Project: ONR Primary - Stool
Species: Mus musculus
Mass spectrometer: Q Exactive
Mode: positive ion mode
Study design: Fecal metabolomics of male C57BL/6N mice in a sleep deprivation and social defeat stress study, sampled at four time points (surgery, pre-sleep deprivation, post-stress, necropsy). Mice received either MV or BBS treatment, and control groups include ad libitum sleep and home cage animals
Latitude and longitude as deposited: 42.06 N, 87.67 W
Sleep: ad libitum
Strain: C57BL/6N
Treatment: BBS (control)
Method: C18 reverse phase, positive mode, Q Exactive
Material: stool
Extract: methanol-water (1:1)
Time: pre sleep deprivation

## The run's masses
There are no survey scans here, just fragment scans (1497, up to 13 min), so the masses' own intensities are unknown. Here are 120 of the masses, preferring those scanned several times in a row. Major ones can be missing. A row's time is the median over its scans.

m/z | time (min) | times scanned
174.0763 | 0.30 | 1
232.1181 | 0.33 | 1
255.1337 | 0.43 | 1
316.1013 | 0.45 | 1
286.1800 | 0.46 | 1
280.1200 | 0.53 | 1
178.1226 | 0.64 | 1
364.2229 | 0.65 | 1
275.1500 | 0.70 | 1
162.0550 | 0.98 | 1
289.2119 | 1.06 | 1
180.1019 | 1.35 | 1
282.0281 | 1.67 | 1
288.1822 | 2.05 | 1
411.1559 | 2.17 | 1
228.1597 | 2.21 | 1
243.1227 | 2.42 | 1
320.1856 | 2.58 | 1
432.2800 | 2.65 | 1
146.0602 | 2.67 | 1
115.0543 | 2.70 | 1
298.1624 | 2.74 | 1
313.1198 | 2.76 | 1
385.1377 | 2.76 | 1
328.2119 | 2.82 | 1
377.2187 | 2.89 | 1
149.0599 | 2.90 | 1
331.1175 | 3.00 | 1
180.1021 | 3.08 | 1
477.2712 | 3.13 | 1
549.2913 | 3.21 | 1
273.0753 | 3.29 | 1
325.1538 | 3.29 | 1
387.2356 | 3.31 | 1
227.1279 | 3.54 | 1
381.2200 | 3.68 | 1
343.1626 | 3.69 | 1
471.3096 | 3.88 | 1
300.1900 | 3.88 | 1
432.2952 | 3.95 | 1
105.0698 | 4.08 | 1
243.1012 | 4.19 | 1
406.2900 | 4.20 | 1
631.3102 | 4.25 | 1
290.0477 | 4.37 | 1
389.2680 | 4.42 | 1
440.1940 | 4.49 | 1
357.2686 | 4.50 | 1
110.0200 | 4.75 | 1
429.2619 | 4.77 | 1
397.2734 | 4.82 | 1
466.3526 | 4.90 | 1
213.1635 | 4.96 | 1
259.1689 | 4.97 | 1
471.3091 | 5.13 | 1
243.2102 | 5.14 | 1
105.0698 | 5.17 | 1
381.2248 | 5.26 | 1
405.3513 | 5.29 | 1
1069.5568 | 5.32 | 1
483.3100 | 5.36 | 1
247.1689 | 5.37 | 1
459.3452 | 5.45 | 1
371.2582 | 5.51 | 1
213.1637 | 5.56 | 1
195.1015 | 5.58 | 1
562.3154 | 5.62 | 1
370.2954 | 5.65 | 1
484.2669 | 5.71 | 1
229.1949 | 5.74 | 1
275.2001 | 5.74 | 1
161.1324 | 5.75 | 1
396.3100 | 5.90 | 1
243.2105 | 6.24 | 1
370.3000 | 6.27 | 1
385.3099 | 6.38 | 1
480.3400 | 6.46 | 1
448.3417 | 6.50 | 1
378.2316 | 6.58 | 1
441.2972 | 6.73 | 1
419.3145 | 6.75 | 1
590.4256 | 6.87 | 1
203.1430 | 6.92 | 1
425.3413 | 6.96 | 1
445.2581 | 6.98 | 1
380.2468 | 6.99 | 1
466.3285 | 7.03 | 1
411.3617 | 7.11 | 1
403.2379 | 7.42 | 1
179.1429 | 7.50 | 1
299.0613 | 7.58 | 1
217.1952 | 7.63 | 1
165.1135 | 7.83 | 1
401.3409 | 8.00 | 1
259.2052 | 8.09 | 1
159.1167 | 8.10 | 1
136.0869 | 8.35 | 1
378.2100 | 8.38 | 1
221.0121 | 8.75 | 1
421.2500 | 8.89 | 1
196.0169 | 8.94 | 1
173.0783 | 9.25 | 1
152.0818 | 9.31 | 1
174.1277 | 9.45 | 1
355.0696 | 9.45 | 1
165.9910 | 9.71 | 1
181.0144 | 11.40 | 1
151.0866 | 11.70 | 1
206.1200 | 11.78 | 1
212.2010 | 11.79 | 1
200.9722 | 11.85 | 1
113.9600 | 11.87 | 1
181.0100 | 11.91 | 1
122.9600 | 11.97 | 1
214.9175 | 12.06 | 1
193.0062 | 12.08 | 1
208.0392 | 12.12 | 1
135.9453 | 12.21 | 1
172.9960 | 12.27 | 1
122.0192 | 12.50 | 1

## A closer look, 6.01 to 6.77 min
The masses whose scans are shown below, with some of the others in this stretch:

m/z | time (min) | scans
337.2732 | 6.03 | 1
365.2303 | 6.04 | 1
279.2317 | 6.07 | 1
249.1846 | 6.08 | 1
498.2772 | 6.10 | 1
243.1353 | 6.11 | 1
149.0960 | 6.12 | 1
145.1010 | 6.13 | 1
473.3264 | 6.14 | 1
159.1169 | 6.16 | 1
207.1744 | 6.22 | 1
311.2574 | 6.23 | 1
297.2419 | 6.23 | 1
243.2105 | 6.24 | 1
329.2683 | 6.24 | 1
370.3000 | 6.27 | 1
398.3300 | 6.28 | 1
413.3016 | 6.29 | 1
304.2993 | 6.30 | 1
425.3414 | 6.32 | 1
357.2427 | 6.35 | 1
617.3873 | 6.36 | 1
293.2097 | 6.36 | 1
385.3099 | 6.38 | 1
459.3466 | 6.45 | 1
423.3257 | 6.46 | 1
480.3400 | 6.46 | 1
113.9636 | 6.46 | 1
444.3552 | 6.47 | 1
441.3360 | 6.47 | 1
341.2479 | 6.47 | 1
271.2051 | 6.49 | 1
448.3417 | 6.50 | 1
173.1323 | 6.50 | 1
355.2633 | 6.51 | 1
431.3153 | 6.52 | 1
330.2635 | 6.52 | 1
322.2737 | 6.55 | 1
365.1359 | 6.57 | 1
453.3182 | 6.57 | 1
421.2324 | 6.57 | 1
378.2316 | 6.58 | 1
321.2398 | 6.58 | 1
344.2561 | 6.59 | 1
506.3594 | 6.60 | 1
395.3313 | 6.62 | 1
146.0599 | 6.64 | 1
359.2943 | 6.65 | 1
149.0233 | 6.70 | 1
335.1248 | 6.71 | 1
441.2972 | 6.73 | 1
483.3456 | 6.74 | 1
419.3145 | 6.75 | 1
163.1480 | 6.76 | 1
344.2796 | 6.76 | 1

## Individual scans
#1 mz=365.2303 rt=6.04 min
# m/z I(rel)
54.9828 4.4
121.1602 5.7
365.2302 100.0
Ion formula probably C19H34NaO5+. This scan alone may not settle the call.

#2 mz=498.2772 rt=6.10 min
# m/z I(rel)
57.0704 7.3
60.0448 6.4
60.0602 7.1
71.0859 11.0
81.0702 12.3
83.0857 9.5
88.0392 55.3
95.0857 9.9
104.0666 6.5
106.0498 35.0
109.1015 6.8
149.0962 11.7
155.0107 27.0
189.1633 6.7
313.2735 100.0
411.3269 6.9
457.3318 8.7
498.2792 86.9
By mass alone: 149.0962 C10H13O+, 109.1015 C8H13+, 106.0498 C3H8NO3+, 95.0857 C7H11+, 88.0392 C3H6NO2+, 83.0857 C6H11+, 81.0702 C6H9+, 71.0859 C5H11+, 60.0448 C2H6NO+, 57.0704 C4H9+.

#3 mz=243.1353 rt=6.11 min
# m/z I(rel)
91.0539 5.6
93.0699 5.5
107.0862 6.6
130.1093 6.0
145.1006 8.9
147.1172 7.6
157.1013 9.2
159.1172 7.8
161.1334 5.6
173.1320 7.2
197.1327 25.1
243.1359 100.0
Ion formula C14H20NaO2+; adduct and structure open. This ion alone may not settle the call. Confidence 0.98.
Fragment ions:
  91.0539 C7H7+
  93.0699 C7H9+
  107.0862 C8H11+
  145.1006 C11H13+ (loss of C3H7NaO2)
  147.1172 C11H15+ (loss of C3H5NaO2)
  157.1013 C12H13+
  159.1172 C12H15+ (loss of C2H5NaO2)
  161.1334 C12H17+ (loss of C2H3NaO2)
  173.1320 C13H17+ (loss of CH3NaO2)
  243.1359 precursor

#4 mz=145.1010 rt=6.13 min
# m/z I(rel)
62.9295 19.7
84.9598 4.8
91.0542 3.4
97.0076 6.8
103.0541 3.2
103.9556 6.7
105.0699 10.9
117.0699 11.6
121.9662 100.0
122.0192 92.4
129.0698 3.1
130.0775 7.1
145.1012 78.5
Ion formula probably C11H13+. Possibly formed in the source. Much of the strong signal is not assigned to this ion.

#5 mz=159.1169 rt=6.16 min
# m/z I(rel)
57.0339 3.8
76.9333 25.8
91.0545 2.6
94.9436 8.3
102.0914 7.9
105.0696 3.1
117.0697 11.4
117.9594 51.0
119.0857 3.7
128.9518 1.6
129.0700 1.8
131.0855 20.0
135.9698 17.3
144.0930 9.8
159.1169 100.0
Ion formula C12H15+; adduct and structure open. This scan alone may not settle the call.

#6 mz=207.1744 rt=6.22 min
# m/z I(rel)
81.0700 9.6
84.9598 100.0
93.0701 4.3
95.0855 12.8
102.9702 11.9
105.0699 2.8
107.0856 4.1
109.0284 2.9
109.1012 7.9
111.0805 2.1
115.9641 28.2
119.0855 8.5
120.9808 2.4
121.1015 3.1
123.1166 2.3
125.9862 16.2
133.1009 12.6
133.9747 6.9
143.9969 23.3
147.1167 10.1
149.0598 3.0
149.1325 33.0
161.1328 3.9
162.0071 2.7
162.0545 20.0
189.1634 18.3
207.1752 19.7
Ion formula C14H23O+; adduct and structure open. Much of the strong signal is not assigned to this ion.

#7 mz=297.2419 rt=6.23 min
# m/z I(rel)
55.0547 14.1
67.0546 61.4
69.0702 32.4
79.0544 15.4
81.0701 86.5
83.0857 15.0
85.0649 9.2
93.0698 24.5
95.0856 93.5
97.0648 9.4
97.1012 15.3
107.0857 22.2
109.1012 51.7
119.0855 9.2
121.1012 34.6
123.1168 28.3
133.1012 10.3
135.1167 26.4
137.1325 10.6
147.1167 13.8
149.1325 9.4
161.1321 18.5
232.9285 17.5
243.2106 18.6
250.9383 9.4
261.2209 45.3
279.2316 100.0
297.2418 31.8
A weak lead: FA 18:1;O2, C18H34O4, [M+H-H2O]+. Confidence 0.55.
Fragment ions:
  55.0547 C4H7+
  67.0546 C5H7+
  69.0702 C5H9+
  79.0544 C6H7+
  81.0701 C6H9+
  83.0857 C6H11+
  85.0649 C5H9O+
  93.0698 C7H9+
  95.0856 C7H11+
  97.0648 C6H9O+
  97.1012 C7H13+
  107.0857 C8H11+
  109.1012 C8H13+
  119.0855 C9H11+
  121.1012 C9H13+
  123.1168 C9H15+
  133.1012 C10H13+
  135.1167 C10H15+
  137.1325 C10H17+
  147.1167 C11H15+
  149.1325 C11H17+
  161.1321 C12H17+
  243.2106 C18H27+ (loss of 3 H2O)
  261.2209 C18H29O+ (loss of 2 H2O)
  279.2316 C18H31O2+ (loss of H2O)
  297.2418 precursor

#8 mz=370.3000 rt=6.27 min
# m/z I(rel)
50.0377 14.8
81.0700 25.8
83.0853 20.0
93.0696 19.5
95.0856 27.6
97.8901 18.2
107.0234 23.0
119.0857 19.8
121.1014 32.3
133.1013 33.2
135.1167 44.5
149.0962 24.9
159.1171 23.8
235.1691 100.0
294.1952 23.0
By mass alone: 159.1171 C12H15+, 149.0962 C10H13O+, 135.1167 C10H15+, 133.1013 C10H13+, 121.1014 C9H13+, 119.0857 C9H11+, 95.0856 C7H11+, 93.0696 C7H9+, 83.0853 C6H11+, 81.0700 C6H9+.

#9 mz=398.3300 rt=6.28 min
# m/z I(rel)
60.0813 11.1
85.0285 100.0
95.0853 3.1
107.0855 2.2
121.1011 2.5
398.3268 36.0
By mass alone: 85.0285 C4H5O2+, 60.0813 C3H10N+. Commonly read as 85.0285 (the acylcarnitine marker), though other structures fit.

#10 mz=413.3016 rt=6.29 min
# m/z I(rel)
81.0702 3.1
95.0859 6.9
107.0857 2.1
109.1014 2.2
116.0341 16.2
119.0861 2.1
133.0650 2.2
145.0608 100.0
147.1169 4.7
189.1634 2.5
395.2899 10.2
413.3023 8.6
Ion C22H41N2O5+, likely [M+H]+ of C22H40N2O5; structure open. This scan alone may not settle the call. Confidence 0.72.
Fragment ions:
  95.0859 C7H11+
  116.0341 C4H6NO3+
  145.0608 C5H9N2O3+
  147.1169 C11H15+
  395.2899 C22H39N2O4+ (loss of H2O)
  413.3023 precursor

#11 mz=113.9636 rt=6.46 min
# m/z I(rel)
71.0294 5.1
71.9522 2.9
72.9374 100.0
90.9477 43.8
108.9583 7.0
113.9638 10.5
Probably not a sample metabolite as such: iron adduct ion, FeC2H4NO+. Confidence 0.97.

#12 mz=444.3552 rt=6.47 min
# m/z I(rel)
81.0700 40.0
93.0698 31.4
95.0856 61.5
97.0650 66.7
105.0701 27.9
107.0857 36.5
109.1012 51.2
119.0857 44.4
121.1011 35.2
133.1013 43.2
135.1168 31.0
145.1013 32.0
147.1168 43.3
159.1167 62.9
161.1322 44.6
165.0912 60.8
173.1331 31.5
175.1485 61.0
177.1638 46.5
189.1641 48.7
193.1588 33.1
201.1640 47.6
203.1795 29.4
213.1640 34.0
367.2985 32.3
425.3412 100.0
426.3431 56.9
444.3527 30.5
Ion formula C29H47O3+; adduct and structure open. The selected precursor is its M+1 isotope peak. Confidence 0.95.

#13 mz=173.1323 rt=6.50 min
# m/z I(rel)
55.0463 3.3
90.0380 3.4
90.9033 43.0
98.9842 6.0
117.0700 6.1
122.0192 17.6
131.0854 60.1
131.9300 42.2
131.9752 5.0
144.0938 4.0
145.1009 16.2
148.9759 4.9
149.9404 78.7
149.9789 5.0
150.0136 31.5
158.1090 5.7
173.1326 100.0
Ion formula probably C13H17+. Much of the strong signal is not assigned to this ion.

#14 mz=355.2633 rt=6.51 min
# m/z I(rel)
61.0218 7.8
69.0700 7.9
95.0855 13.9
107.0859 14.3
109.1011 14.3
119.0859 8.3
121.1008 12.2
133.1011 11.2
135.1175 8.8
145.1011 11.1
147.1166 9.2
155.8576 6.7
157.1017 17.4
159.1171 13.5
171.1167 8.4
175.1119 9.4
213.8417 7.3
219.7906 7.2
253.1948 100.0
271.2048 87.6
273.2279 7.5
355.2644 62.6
Ion formula probably C24H35O2+. Confidence 0.65.
Fragment ions:
  69.0700 C5H9+
  95.0855 C7H11+
  107.0859 C8H11+
  109.1011 C8H13+
  119.0859 C9H11+
  121.1008 C9H13+
  133.1011 C10H13+
  135.1175 C10H15+
  145.1011 C11H13+
  147.1166 C11H15+
  157.1017 C12H13+
  159.1171 C12H15+
  171.1167 C13H15+
  175.1119 C12H15O+
  253.1948 C19H25+
  271.2048 C19H27O+ (loss of C5H8O)
  355.2644 precursor

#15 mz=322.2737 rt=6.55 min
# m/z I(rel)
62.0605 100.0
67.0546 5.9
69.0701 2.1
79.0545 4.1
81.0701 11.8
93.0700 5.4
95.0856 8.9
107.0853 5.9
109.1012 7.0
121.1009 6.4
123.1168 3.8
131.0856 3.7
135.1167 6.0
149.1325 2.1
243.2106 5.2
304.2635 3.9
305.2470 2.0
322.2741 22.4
A weak lead: NAE 18:3, C20H35NO2, [M+H]+. Confidence 0.98.
Fragment ions:
  62.0605 C2H8NO+
  67.0546 C5H7+
  79.0545 C6H7+
  81.0701 C6H9+
  93.0700 C7H9+
  95.0856 C7H11+
  107.0853 C8H11+
  109.1012 C8H13+
  121.1009 C9H13+
  135.1167 C10H15+
  243.2106 C18H27+
  322.2741 precursor

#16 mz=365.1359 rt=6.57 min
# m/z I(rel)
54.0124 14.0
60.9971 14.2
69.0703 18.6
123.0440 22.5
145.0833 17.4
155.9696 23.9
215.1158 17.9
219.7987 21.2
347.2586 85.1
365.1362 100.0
Ion formula probably C20H22NaO5+. This scan alone may not settle the call.

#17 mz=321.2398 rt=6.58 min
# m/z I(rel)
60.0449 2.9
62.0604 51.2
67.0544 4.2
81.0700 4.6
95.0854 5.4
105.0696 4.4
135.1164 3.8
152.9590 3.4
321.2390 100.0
Ion formula C18H34NaO3+; adduct and structure open. This ion alone may not settle the call.

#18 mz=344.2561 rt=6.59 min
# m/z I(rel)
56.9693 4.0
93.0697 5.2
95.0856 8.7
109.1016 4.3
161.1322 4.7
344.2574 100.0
Comes out with scan 15, and the two masses fit one molecule, C20H35NO2, as [M+H]+ there and [M+Na]+ here. A weak lead: NAE 18:3, C20H35NO2, [M+Na]+. This ion alone may not settle the call. Confidence 0.51.
Fragment ions:
  93.0697 C7H9+
  95.0856 C7H11+
  109.1016 C8H13+
  161.1322 C12H17+
  344.2574 precursor

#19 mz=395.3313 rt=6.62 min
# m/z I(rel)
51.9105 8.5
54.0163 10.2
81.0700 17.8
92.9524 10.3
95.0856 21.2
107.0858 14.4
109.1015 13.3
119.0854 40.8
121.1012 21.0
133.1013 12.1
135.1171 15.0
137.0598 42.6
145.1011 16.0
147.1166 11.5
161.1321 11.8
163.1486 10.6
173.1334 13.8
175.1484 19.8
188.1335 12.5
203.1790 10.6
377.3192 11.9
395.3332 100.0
Ion formula probably C28H43O+. This scan alone may not settle the call. Confidence 0.79.
Structure candidates, most likely first:
  ergosta-5,7,22,24(28)-tetraen-3beta-ol, C=C(C=CC(C)C1CCC2C3=CC=C4CC(O)CCC4(C)C3CCC21C)C(C)C as [M+H]+, p=21%
  C#CC(C)(O)CCC(C)C1CCC2C3CC=C4CC(C)(O)CCC4(C)C3CCC12C as [M+H-H2O]+, p=5%
  something else, p=74%
Fragment ions:
  81.0700 C6H9+
  95.0856 C7H11+
  107.0858 C8H11+
  109.1015 C8H13+
  119.0854 C9H11+
  121.1012 C9H13+
  133.1013 C10H13+
  135.1171 C10H15+
  145.1011 C11H13+
  147.1166 C11H15+
  161.1321 C12H17+
  163.1486 C12H19+
  173.1334 C13H17+
  175.1484 C13H19+
  203.1790 C15H23+
  377.3192 C28H41+ (loss of H2O)
  395.3332 precursor

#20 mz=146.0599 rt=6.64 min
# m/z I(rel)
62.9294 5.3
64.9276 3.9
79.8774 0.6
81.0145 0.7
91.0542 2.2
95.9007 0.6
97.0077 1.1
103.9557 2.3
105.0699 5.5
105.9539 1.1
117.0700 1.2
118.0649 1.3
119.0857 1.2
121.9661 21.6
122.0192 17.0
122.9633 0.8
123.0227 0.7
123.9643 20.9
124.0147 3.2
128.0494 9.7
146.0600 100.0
Ion formula C9H8NO+; adduct and structure open.

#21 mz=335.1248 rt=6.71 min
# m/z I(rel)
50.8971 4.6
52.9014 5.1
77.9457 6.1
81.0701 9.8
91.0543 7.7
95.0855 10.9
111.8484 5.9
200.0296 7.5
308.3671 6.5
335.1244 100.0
Ion formula C19H20NaO4+; adduct and structure open. This ion alone may not settle the call.

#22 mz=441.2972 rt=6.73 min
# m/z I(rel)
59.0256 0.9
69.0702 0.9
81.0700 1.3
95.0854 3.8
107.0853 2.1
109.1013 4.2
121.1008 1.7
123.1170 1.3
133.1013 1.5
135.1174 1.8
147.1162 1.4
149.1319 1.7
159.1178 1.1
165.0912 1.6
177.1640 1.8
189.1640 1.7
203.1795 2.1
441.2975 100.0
[M+Na]+ of C26H42O4; a weak lead is Maxacalcitol, C=C1C(=CC=C2CCCC3(C)C2CCC3C(C)OCCC(C)(C)O)CC(O)CC1O or something close to it. Confidence 0.64.
Structure candidates for C26H42O4 [M+Na]+, most likely first:
  Maxacalcitol, C=C1C(=CC=C2CCCC3(C)C2CCC3C(C)OCCC(C)(C)O)CC(O)CC1O, p=27%
  CCC1C(=O)C2C3CCC(C(C)CCC(=O)O)C3(C)CCC2C2(C)CCC(O)CC12, p=9%
  C=C1C(=CC=C2CCCC3(C)C2CCC3C(C)COCC(C)(C)O)CC(O)CC1O, p=5%
  CC1OC(O)C2C1C(O)CC1C3(C)CCC4C(C)(C)CCCC4(C)C3CC(=O)C21C, p=4%
  something else, p=55%
Fragment ions:
  69.0702 C5H9+
  81.0700 C6H9+
  95.0854 C7H11+
  107.0853 C8H11+
  109.1013 C8H13+
  121.1008 C9H13+
  123.1170 C9H15+
  133.1013 C10H13+
  135.1174 C10H15+
  147.1162 C11H15+
  149.1319 C11H17+
  159.1178 C12H15+
  165.0912 C10H13O2+
  177.1640 C13H21+
  189.1640 C14H21+
  203.1795 C15H23+
  441.2975 precursor

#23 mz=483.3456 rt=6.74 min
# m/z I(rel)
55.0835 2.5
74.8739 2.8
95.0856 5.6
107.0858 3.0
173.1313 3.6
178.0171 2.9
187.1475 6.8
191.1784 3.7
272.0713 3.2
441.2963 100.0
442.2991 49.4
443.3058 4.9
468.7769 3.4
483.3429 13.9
Ion formula probably C31H47O4+. This scan alone may not settle the call.

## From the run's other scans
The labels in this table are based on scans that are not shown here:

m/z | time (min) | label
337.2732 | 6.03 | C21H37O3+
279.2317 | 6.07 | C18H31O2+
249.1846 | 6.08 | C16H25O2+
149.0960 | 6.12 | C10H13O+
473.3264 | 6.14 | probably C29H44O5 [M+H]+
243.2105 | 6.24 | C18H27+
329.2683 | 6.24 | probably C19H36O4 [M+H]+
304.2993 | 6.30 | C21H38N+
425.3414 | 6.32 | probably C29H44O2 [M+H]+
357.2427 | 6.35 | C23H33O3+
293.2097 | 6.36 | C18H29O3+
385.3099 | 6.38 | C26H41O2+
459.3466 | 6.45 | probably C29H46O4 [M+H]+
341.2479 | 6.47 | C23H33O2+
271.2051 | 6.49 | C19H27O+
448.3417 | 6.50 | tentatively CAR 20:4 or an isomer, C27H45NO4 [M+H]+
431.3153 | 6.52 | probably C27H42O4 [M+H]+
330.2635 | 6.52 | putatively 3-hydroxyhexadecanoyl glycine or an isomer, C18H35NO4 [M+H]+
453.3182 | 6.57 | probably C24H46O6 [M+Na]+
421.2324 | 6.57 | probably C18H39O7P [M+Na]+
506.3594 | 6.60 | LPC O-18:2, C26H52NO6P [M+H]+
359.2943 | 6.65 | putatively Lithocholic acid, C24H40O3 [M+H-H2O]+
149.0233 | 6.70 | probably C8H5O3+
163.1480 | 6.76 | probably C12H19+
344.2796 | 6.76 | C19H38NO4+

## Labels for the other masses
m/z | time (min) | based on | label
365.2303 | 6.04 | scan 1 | tentatively C19H34NaO5+
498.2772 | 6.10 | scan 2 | unlabelled
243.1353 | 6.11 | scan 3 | probably C14H20NaO2+
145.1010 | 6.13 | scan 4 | tentatively C11H13+ (the spectrum may be mixed)
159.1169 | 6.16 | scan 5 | probably C12H15+
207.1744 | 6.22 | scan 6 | probably C14H23O+ (the spectrum may be mixed)
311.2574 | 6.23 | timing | probably [M+H-H2O]+ of the molecule that gives 329.2683 (C19H36O4)
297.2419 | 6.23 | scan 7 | tentatively FA 18:1;O2, C18H34O4 [M+H-H2O]+
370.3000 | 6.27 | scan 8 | unlabelled
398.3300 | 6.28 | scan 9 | unlabelled
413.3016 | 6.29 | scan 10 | probably C22H40N2O5 [M+H]+
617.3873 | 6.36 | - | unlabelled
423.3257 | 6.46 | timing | probably [M+H-2H2O]+ of the molecule that gives 459.3466 (C29H46O4)
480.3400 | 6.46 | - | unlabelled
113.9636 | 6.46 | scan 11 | probably an iron adduct ion
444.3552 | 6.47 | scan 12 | perhaps an isotope peak of C29H47O3+
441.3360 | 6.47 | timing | probably [M+H-H2O]+ of the molecule that gives 459.3466 (C29H46O4)
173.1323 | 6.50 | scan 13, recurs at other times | tentatively C13H17+ (the spectrum may be mixed) (perhaps background, or a peak's tail)
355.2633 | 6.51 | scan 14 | tentatively C24H35O2+
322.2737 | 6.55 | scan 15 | tentatively NAE 18:3, C20H35NO2 [M+H]+
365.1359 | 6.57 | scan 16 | tentatively C20H22NaO5+
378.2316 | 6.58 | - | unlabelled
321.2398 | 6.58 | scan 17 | probably C18H34NaO3+
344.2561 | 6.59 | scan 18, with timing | probably [M+Na]+ of the molecule that gives 322.2737 (tentatively NAE 18:3)
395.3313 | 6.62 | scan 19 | tentatively C28H43O+
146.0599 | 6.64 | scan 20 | probably C9H8NO+
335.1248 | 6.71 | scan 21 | probably C19H20NaO4+
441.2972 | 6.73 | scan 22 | tentatively Maxacalcitol or an isomer, C26H42O4 [M+Na]+
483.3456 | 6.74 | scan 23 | tentatively C31H47O4+
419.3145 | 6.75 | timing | probably [M+H]+ of the molecule that gives 441.2972 (tentatively Maxacalcitol or an isomer)

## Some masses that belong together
- At 6.24 min, 2 masses probably come from one molecule, C19H36O4: 329.2683 [M+H]+ and 311.2574 [M+H-H2O]+.
- At 6.45 min, 3 masses probably come from one molecule, C29H46O4: 459.3466 [M+H]+, 441.3360 [M+H-H2O]+ and 423.3257 [M+H-2H2O]+.
- At 6.55 min, 2 masses probably come from one molecule, tentatively NAE 18:3 (C20H35NO2): 322.2737 [M+H]+ and 344.2561 [M+Na]+.
- At 6.73 min, 2 masses probably come from one molecule, tentatively Maxacalcitol or an isomer (C26H42O4): 441.2972 [M+Na]+ and 419.3145 [M+H]+.